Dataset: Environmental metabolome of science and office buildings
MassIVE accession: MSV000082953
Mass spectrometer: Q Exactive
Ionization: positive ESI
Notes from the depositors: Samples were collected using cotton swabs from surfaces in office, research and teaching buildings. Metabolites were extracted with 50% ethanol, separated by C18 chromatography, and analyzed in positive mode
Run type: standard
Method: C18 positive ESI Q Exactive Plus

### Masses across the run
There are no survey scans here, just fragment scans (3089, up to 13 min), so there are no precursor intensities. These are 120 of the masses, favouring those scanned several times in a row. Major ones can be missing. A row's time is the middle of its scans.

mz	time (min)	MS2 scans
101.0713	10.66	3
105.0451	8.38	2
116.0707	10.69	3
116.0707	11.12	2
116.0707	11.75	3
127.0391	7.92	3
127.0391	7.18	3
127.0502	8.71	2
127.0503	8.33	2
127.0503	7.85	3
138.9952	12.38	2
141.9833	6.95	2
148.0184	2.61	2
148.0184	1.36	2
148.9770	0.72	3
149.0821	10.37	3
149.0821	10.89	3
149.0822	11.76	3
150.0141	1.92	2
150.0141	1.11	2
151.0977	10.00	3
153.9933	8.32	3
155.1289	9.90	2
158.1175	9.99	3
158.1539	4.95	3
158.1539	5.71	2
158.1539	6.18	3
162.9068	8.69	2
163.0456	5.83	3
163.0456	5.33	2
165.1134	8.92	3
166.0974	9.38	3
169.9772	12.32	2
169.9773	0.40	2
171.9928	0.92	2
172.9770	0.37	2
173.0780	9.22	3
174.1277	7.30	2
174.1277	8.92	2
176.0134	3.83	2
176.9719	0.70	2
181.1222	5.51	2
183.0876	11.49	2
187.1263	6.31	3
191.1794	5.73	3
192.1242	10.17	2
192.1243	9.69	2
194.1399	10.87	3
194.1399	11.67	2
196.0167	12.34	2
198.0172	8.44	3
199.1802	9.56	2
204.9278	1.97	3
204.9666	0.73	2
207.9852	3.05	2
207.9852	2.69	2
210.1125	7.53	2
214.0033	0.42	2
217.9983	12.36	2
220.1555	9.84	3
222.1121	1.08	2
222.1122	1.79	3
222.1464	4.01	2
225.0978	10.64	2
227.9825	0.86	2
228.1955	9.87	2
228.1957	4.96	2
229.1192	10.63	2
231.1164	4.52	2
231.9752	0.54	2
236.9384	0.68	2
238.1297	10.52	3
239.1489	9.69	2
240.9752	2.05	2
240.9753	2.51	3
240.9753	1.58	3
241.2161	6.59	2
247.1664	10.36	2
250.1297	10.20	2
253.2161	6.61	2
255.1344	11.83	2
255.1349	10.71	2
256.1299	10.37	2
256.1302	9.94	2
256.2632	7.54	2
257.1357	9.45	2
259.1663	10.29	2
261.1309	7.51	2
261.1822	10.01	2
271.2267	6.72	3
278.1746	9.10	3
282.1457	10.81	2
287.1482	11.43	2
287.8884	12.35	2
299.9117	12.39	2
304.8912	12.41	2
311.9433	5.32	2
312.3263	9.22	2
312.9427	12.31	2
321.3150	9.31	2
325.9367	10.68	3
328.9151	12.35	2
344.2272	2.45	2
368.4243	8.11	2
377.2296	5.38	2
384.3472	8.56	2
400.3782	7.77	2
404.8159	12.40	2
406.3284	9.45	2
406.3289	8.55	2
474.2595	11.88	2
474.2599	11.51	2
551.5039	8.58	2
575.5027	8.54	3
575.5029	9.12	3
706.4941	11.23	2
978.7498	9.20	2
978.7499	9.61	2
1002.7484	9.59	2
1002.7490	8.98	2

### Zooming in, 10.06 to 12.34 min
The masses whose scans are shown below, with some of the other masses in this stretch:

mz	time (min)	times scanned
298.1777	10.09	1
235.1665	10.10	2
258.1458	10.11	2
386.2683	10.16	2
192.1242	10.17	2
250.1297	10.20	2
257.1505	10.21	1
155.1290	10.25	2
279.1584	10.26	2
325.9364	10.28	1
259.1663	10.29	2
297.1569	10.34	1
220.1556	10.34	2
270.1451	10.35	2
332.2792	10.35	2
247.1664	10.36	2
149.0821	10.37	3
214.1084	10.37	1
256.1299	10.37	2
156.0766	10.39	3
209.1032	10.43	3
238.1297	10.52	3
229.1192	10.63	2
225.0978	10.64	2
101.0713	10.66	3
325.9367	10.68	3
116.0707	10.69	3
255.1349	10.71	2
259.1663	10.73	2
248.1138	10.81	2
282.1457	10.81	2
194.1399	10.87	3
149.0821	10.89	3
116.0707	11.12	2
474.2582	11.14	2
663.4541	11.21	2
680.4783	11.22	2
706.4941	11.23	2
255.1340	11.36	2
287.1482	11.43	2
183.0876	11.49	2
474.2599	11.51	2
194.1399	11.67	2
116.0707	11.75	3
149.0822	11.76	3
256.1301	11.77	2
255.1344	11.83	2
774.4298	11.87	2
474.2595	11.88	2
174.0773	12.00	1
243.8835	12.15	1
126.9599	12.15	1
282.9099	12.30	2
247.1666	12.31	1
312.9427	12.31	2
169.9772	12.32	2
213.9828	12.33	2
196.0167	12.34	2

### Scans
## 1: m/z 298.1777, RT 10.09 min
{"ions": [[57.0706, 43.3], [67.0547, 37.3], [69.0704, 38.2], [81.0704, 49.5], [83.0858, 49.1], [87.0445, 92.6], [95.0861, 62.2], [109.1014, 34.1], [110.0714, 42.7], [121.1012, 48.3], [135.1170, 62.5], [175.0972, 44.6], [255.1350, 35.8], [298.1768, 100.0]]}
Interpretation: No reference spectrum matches. No confident formula. By mass alone: 135.1170 C10H15+, 121.1012 C9H13+, 110.0714 C5H8N3+, 109.1014 C8H13+, 95.0861 C7H11+, 87.0445 C4H7O2+, 83.0858 C6H11+, 81.0704 C6H9+, 69.0704 C5H9+, 67.0547 C5H7+, 57.0706 C4H9+. Often a marker: 110.0714 (histidine immonium); isomers are possible.

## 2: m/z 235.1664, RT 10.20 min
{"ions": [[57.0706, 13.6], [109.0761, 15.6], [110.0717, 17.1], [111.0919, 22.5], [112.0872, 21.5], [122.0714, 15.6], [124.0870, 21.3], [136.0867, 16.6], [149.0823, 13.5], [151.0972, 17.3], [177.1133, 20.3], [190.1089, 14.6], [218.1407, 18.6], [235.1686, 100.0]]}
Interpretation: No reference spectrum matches. Ranked ion formulas (unconfirmed): C11H19N6+ 0.71. Assuming C11H19N6+: fragments: 218.1407 C11H16N5+, 190.1089 C9H12N5+, 151.0972 C7H11N4+, 149.0823 C7H9N4+, 136.0867 C7H10N3+, 124.0870 C6H10N3+, 122.0714 C6H8N3+, 112.0872 C5H10N3+, 111.0919 C6H11N2+, 110.0717 C5H8N3+, 109.0761 C6H9N2+, 57.0706 C4H9+. Precursor loses NH3 to 218.1407, C2H7N to 190.1089.

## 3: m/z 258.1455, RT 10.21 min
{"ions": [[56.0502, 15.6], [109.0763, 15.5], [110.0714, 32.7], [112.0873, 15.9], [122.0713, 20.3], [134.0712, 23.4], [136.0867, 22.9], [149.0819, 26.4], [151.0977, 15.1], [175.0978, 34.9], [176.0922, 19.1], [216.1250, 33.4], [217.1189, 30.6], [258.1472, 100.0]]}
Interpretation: Best ion formula, uncertain: C12H16N7+. This ion alone may not settle the call.
Peak assignments: 56.0502 C3H6N+ | 109.0763 C6H9N2+ | 110.0714 C5H8N3+ | 112.0873 C5H10N3+ | 122.0713 C6H8N3+ | 134.0712 C7H8N3+ | 136.0867 C7H10N3+ | 149.0819 C7H9N4+ | 151.0977 C7H11N4+ | 175.0978 C9H11N4+ | 216.1250 C11H14N5+ | 258.1472 precursor

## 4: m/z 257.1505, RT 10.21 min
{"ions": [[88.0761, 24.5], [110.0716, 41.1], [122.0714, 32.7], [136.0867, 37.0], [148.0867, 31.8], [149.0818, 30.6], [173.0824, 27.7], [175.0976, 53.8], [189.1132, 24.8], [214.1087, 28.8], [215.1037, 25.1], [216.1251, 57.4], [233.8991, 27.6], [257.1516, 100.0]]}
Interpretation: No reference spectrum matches. Ranked ion formulas (unconfirmed): C13H17N6+ 0.52. Assuming C13H17N6+: assigned product ions: 216.1251 C11H14N5+, 215.1037 C10H11N6+, 214.1087 C11H12N5+, 189.1132 C10H13N4+, 175.0976 C9H11N4+, 173.0824 C9H9N4+, 149.0818 C7H9N4+, 148.0867 C8H10N3+, 136.0867 C7H10N3+, 122.0714 C6H8N3+, 110.0716 C5H8N3+. Precursor loses C3H6 to 215.1037.

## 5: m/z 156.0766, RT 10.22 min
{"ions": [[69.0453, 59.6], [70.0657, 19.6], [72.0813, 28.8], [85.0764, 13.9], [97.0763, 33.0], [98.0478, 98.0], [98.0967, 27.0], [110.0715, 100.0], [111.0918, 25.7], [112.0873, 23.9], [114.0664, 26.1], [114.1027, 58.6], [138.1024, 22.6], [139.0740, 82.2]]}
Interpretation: Likely histidine, NC(Cc1c[nH]cn1)C(=O)O (C6H9N3O2, [M+H]+).
Peak assignments: 69.0453 C3H5N2+ | 70.0657 C4H8N+ | 72.0813 C4H10N+ | 85.0764 C4H9N2+ | 97.0763 C5H9N2+ | 110.0715 C5H8N3+ histidine immonium | 112.0873 C5H10N3+ | 114.0664 C4H8N3O+ | 139.0740 C6H9N3O+•
Structure candidates for C6H9N3O2 [M+H]+, most likely first: histidine, NC(Cc1c[nH]cn1)C(=O)O: 0.75 | none of these: 0.25

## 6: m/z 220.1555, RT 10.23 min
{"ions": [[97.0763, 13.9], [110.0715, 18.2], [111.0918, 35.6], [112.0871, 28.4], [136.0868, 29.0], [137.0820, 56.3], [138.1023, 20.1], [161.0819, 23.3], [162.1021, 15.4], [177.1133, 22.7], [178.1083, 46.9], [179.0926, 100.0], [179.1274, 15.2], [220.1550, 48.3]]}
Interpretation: Best ion formula, uncertain: C11H18N5+.
Peak assignments: 97.0763 C5H9N2+ | 110.0715 C5H8N3+ | 111.0918 C6H11N2+ | 112.0871 C5H10N3+ | 136.0868 C7H10N3+ | 137.0820 C6H9N4+ | 138.1023 C7H12N3+ | 161.0819 C8H9N4+ | 162.1021 C9H12N3+ | 178.1083 C8H12N5+ | 220.1550 precursor

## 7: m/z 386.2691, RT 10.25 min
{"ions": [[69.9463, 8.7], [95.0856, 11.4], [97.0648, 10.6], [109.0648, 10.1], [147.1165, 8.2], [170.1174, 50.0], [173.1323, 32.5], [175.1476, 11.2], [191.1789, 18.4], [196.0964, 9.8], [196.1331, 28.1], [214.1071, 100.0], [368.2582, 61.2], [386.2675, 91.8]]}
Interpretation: Likely formula C24H35NO3 ([M+H]+, ion C24H36NO3+).
Peak assignments: 95.0856 C7H11+ | 97.0648 C6H9O+ | 109.0648 C7H9O+ | 147.1165 C11H15+ | 170.1174 C9H16NO2+ | 173.1323 C13H17+ | 175.1476 C13H19+ | 191.1789 C14H23+ | 196.0964 C10H14NO3+ | 196.1331 C11H18NO2+ | 368.2582 C24H34NO2+ | 386.2675 precursor

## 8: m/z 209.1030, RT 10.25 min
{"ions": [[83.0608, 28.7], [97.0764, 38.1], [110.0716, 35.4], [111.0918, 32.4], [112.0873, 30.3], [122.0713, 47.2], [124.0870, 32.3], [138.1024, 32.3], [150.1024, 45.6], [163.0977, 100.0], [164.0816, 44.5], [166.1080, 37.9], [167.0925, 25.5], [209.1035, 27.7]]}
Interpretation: Best ion formula, uncertain: C9H13N4O2+.
Peak assignments: 83.0608 C4H7N2+ | 97.0764 C5H9N2+ | 110.0716 C5H8N3+ | 111.0918 C6H11N2+ | 112.0873 C5H10N3+ | 122.0713 C6H8N3+ | 124.0870 C6H10N3+ | 138.1024 C7H12N3+ | 150.1024 C8H12N3+ | 163.0977 C8H11N4+ | 164.0816 C8H10N3O+ | 167.0925 C7H11N4O+ | 209.1035 precursor

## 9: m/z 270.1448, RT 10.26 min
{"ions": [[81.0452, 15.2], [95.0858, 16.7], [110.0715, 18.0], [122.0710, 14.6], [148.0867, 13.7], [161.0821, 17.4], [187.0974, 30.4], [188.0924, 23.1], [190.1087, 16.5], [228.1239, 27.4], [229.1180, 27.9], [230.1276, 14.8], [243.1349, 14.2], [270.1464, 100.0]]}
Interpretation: Best ion formula, uncertain: C12H20N3O4+. This spectrum alone may not be enough to confirm it.
Peak assignments: 81.0452 C4H5N2+ | 95.0858 C7H11+ | 110.0715 C5H8N3+ | 122.0710 C6H8N3+ | 148.0867 C8H10N3+ | 161.0821 C7H13O4+ | 187.0974 C9H15O4+ | 188.0924 C8H14NO4+ | 228.1239 C11H18NO4+ | 229.1180 C10H17N2O4+ | 243.1349 C11H19N2O4+ | 270.1464 precursor

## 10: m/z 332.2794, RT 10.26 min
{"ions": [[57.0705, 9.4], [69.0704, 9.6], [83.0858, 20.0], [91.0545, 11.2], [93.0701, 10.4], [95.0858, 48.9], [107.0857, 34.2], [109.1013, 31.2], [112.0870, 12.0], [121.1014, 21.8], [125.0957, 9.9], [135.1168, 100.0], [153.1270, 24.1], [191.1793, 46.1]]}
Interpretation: Likely formula C18H34O4 ([M+NH4]+, ion C18H38NO4+).
Peak assignments: 57.0705 C4H9+ | 69.0704 C5H9+ | 83.0858 C6H11+ | 91.0545 C7H7+ | 93.0701 C7H9+ | 95.0858 C7H11+ | 107.0857 C8H11+ | 109.1013 C8H13+ | 121.1014 C9H13+ | 125.0957 C8H13O+ | 135.1168 C10H15+ | 153.1270 C10H17O+
Structure candidates for C18H34O4 [M+NH4]+, most likely first: CC(C)CC(C)(C#CC(C)(CC(C)C)OCCO)OCCO: 0.18 | none of these: 0.82

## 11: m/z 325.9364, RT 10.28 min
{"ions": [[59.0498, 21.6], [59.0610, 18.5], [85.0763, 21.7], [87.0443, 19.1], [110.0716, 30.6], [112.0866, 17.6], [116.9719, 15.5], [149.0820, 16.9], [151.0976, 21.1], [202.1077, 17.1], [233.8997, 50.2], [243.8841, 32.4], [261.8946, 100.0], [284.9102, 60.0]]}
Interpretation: Likely inorganic or metal-containing ion. A better scan would help confirm this.

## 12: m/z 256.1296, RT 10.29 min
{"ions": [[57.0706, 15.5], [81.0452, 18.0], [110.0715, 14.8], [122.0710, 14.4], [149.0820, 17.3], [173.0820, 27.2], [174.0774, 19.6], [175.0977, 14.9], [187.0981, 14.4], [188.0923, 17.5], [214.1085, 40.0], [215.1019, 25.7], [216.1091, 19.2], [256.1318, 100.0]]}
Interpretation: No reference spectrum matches. No confident formula. Precursor loses C6H10O4 to 110.0715. By mass alone: 122.0710 C6H8N3+, 110.0715 C5H8N3+, 81.0452 C4H5N2+, 57.0706 C4H9+. Often a marker: 110.0715 (histidine immonium); isomers are possible.

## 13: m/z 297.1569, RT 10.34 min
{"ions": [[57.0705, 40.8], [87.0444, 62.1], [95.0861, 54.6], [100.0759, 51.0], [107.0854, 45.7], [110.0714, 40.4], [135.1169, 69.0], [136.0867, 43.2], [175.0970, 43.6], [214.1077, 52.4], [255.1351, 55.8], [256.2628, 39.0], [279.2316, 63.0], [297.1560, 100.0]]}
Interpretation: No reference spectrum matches. No confident formula. By mass alone: 136.0867 C7H10N3+, 135.1169 C10H15+, 110.0714 C5H8N3+, 107.0854 C8H11+, 100.0759 C5H10NO+, 95.0861 C7H11+, 87.0444 C4H7O2+, 57.0705 C4H9+. Often a marker: 110.0714 (histidine immonium); isomers are possible.

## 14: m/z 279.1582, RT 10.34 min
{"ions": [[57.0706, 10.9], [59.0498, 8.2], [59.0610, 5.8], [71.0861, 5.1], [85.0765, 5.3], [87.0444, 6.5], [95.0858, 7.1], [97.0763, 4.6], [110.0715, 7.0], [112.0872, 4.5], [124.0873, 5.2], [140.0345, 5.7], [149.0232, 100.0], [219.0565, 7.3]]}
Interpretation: Likely formula C16H22O4 ([M+H]+, ion C16H23O4+).
Peak assignments: 57.0706 C4H9+ | 59.0498 C3H7O+ | 71.0861 C5H11+ | 87.0444 C4H7O2+ | 95.0858 C7H11+ | 149.0232 C8H5O3+
Structure candidates for C16H22O4 [M+H]+, most likely first: Octyl hydrogen phthalate, CCCCCCCCOC(=O)c1ccccc1C(=O)O: 0.10 | Diisobutyl phthalate, CC(C)COC(=O)c1ccccc1C(=O)OCC(C)C: 0.08 | Dibutyl phthalate, CCCCOC(=O)c1ccccc1C(=O)OCCCC: 0.05 | none of these: 0.77

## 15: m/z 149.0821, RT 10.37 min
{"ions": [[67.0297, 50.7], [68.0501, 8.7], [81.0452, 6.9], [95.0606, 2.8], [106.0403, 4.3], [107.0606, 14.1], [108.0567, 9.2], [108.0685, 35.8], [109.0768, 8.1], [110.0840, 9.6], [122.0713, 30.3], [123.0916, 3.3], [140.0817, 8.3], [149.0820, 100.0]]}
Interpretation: Likely formula C7H8N4 ([M+H]+, ion C7H9N4+).
Peak assignments: 67.0297 C3H3N2+ | 68.0501 C4H6N+ | 81.0452 C4H5N2+ | 95.0606 C5H7N2+ | 106.0403 C5H4N3+ | 107.0606 C6H7N2+ | 108.0567 C5H6N3+ | 108.0685 C6H8N2+• | 109.0768 C6H9N2+ | 122.0713 C6H8N3+ | 149.0820 precursor
Structure candidates for C7H8N4 [M+H]+, most likely first: (4,6-Dimethylpyrimidin-2-yl)cyanamide, Cc1cc(C)nc(NC#N)n1: 0.09 | (2,6-dimethylpyrimidin-4-yl)cyanamide, Cc1cc(NC#N)nc(C)n1: 0.09 | 5,7-dimethyl-[1,2,4]triazolo[1,5-a]pyrimidine, Cc1cc(C)n2ncnc2n1: 0.06 | none of these: 0.76

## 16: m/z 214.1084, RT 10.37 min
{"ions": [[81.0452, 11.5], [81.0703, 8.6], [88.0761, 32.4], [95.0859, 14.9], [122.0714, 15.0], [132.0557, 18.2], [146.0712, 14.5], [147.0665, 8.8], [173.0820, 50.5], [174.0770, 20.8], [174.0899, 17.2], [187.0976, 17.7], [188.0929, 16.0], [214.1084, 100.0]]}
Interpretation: Best ion formula, uncertain: C11H12N5+. This ion alone may not settle the call.
Peak assignments: 81.0452 C4H5N2+ | 81.0703 C6H9+ | 122.0714 C6H8N3+ | 132.0557 C7H6N3+ | 146.0712 C8H8N3+ | 147.0665 C7H7N4+ | 173.0820 C9H9N4+ | 174.0770 C8H8N5+ | 174.0899 C9H10N4+• | 187.0976 C10H11N4+ | 188.0929 C9H10N5+ | 214.1084 precursor

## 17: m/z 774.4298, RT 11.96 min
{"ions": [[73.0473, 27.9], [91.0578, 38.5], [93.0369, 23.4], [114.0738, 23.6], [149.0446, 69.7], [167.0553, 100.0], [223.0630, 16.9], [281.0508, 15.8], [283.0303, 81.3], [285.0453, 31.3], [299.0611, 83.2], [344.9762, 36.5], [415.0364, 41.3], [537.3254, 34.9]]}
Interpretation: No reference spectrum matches. No confident formula.

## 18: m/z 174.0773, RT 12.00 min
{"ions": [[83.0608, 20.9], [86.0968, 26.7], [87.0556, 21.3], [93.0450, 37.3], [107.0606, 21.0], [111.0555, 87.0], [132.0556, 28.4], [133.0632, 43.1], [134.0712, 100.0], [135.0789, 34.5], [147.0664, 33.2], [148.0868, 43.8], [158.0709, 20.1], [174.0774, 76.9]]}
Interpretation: Best ion formula, uncertain: C8H8N5+. This spectrum alone may not be enough to confirm it.

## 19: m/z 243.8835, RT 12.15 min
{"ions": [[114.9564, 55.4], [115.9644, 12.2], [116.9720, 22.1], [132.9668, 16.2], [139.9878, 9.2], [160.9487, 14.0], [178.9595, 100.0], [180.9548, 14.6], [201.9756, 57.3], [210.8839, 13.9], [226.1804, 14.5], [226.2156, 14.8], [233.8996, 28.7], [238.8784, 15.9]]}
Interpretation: Likely inorganic or metal-containing ion.

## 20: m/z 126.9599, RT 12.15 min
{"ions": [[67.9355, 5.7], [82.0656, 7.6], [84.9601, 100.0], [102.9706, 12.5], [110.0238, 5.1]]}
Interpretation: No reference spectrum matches. No confident formula.

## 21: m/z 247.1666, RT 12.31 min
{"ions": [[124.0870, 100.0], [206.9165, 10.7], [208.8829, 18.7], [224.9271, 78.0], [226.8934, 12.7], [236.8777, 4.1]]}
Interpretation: Best ion formula, uncertain: C12H19N6+. This spectrum alone may not be enough to confirm it. Much of the strong signal is not assigned to this ion.

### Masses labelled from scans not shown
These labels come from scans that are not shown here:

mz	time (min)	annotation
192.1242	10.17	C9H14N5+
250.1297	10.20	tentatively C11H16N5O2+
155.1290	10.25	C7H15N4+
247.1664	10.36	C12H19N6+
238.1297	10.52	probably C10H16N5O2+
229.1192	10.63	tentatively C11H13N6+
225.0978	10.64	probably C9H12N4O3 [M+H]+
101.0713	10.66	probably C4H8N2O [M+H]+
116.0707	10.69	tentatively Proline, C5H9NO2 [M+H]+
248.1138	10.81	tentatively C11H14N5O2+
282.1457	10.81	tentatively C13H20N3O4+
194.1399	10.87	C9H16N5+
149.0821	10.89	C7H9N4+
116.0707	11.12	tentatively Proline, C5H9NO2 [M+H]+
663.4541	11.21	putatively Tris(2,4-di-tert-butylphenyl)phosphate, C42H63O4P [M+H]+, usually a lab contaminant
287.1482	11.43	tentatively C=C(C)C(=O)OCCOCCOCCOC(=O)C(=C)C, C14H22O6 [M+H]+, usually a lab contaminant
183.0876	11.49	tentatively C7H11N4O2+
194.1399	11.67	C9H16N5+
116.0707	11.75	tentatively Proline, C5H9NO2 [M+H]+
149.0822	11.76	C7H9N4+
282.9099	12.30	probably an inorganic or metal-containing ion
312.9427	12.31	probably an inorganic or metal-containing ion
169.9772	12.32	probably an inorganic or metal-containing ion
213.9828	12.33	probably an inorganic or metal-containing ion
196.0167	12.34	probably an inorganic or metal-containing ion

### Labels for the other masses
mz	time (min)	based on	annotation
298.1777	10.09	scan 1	unknown
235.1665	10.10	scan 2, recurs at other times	unknown (perhaps background, or a peak's tail)
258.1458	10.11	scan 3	tentatively C12H16N7+
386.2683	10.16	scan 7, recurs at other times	probably C24H35NO3 [M+H]+ (perhaps background, or a peak's tail)
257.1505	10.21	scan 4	unknown
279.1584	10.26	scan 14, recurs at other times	probably C16H22O4 [M+H]+ (perhaps background, or a peak's tail)
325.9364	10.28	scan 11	probably an inorganic or metal-containing ion
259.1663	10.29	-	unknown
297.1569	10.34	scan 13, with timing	probably [2M+H]+ of the molecule that gives 149.0821 (C7H8N4)
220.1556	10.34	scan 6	tentatively C11H18N5+
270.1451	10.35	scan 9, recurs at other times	tentatively C12H20N3O4+ (perhaps background, or a peak's tail)
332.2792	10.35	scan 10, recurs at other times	probably C18H34O4 [M+NH4]+ (perhaps background, or a peak's tail)
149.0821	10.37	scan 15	probably C7H8N4 [M+H]+
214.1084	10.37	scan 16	tentatively C11H12N5+
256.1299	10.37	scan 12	unknown
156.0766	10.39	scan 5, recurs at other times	likely histidine, C6H9N3O2 [M+H]+ (perhaps background, or a peak's tail)
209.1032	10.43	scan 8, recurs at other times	tentatively C9H13N4O2+ (perhaps background, or a peak's tail)
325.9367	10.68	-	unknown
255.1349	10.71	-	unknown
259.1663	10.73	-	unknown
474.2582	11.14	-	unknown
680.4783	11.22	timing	probably [M+NH4]+ of the molecule that gives 663.4541 (putatively Tris(2,4-di-tert-butylphenyl)phosphate), usually a lab contaminant
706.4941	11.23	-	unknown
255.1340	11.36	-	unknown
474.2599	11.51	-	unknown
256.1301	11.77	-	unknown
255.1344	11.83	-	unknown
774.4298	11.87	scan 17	unknown
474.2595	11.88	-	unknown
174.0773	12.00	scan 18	tentatively C8H8N5+
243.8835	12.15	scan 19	probably an inorganic or metal-containing ion
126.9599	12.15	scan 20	unknown
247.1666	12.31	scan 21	tentatively C12H19N6+ (the spectrum may be mixed)

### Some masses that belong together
- At 10.37 min, 2 masses probably come from one molecule, C7H8N4: 149.0821 [M+H]+ and 297.1569 [2M+H]+.
- At 11.21 min, 2 masses probably come from one molecule, putatively Tris(2,4-di-tert-butylphenyl)phosphate (C42H63O4P), usually a lab contaminant: 663.4541 [M+H]+ and 680.4783 [M+NH4]+.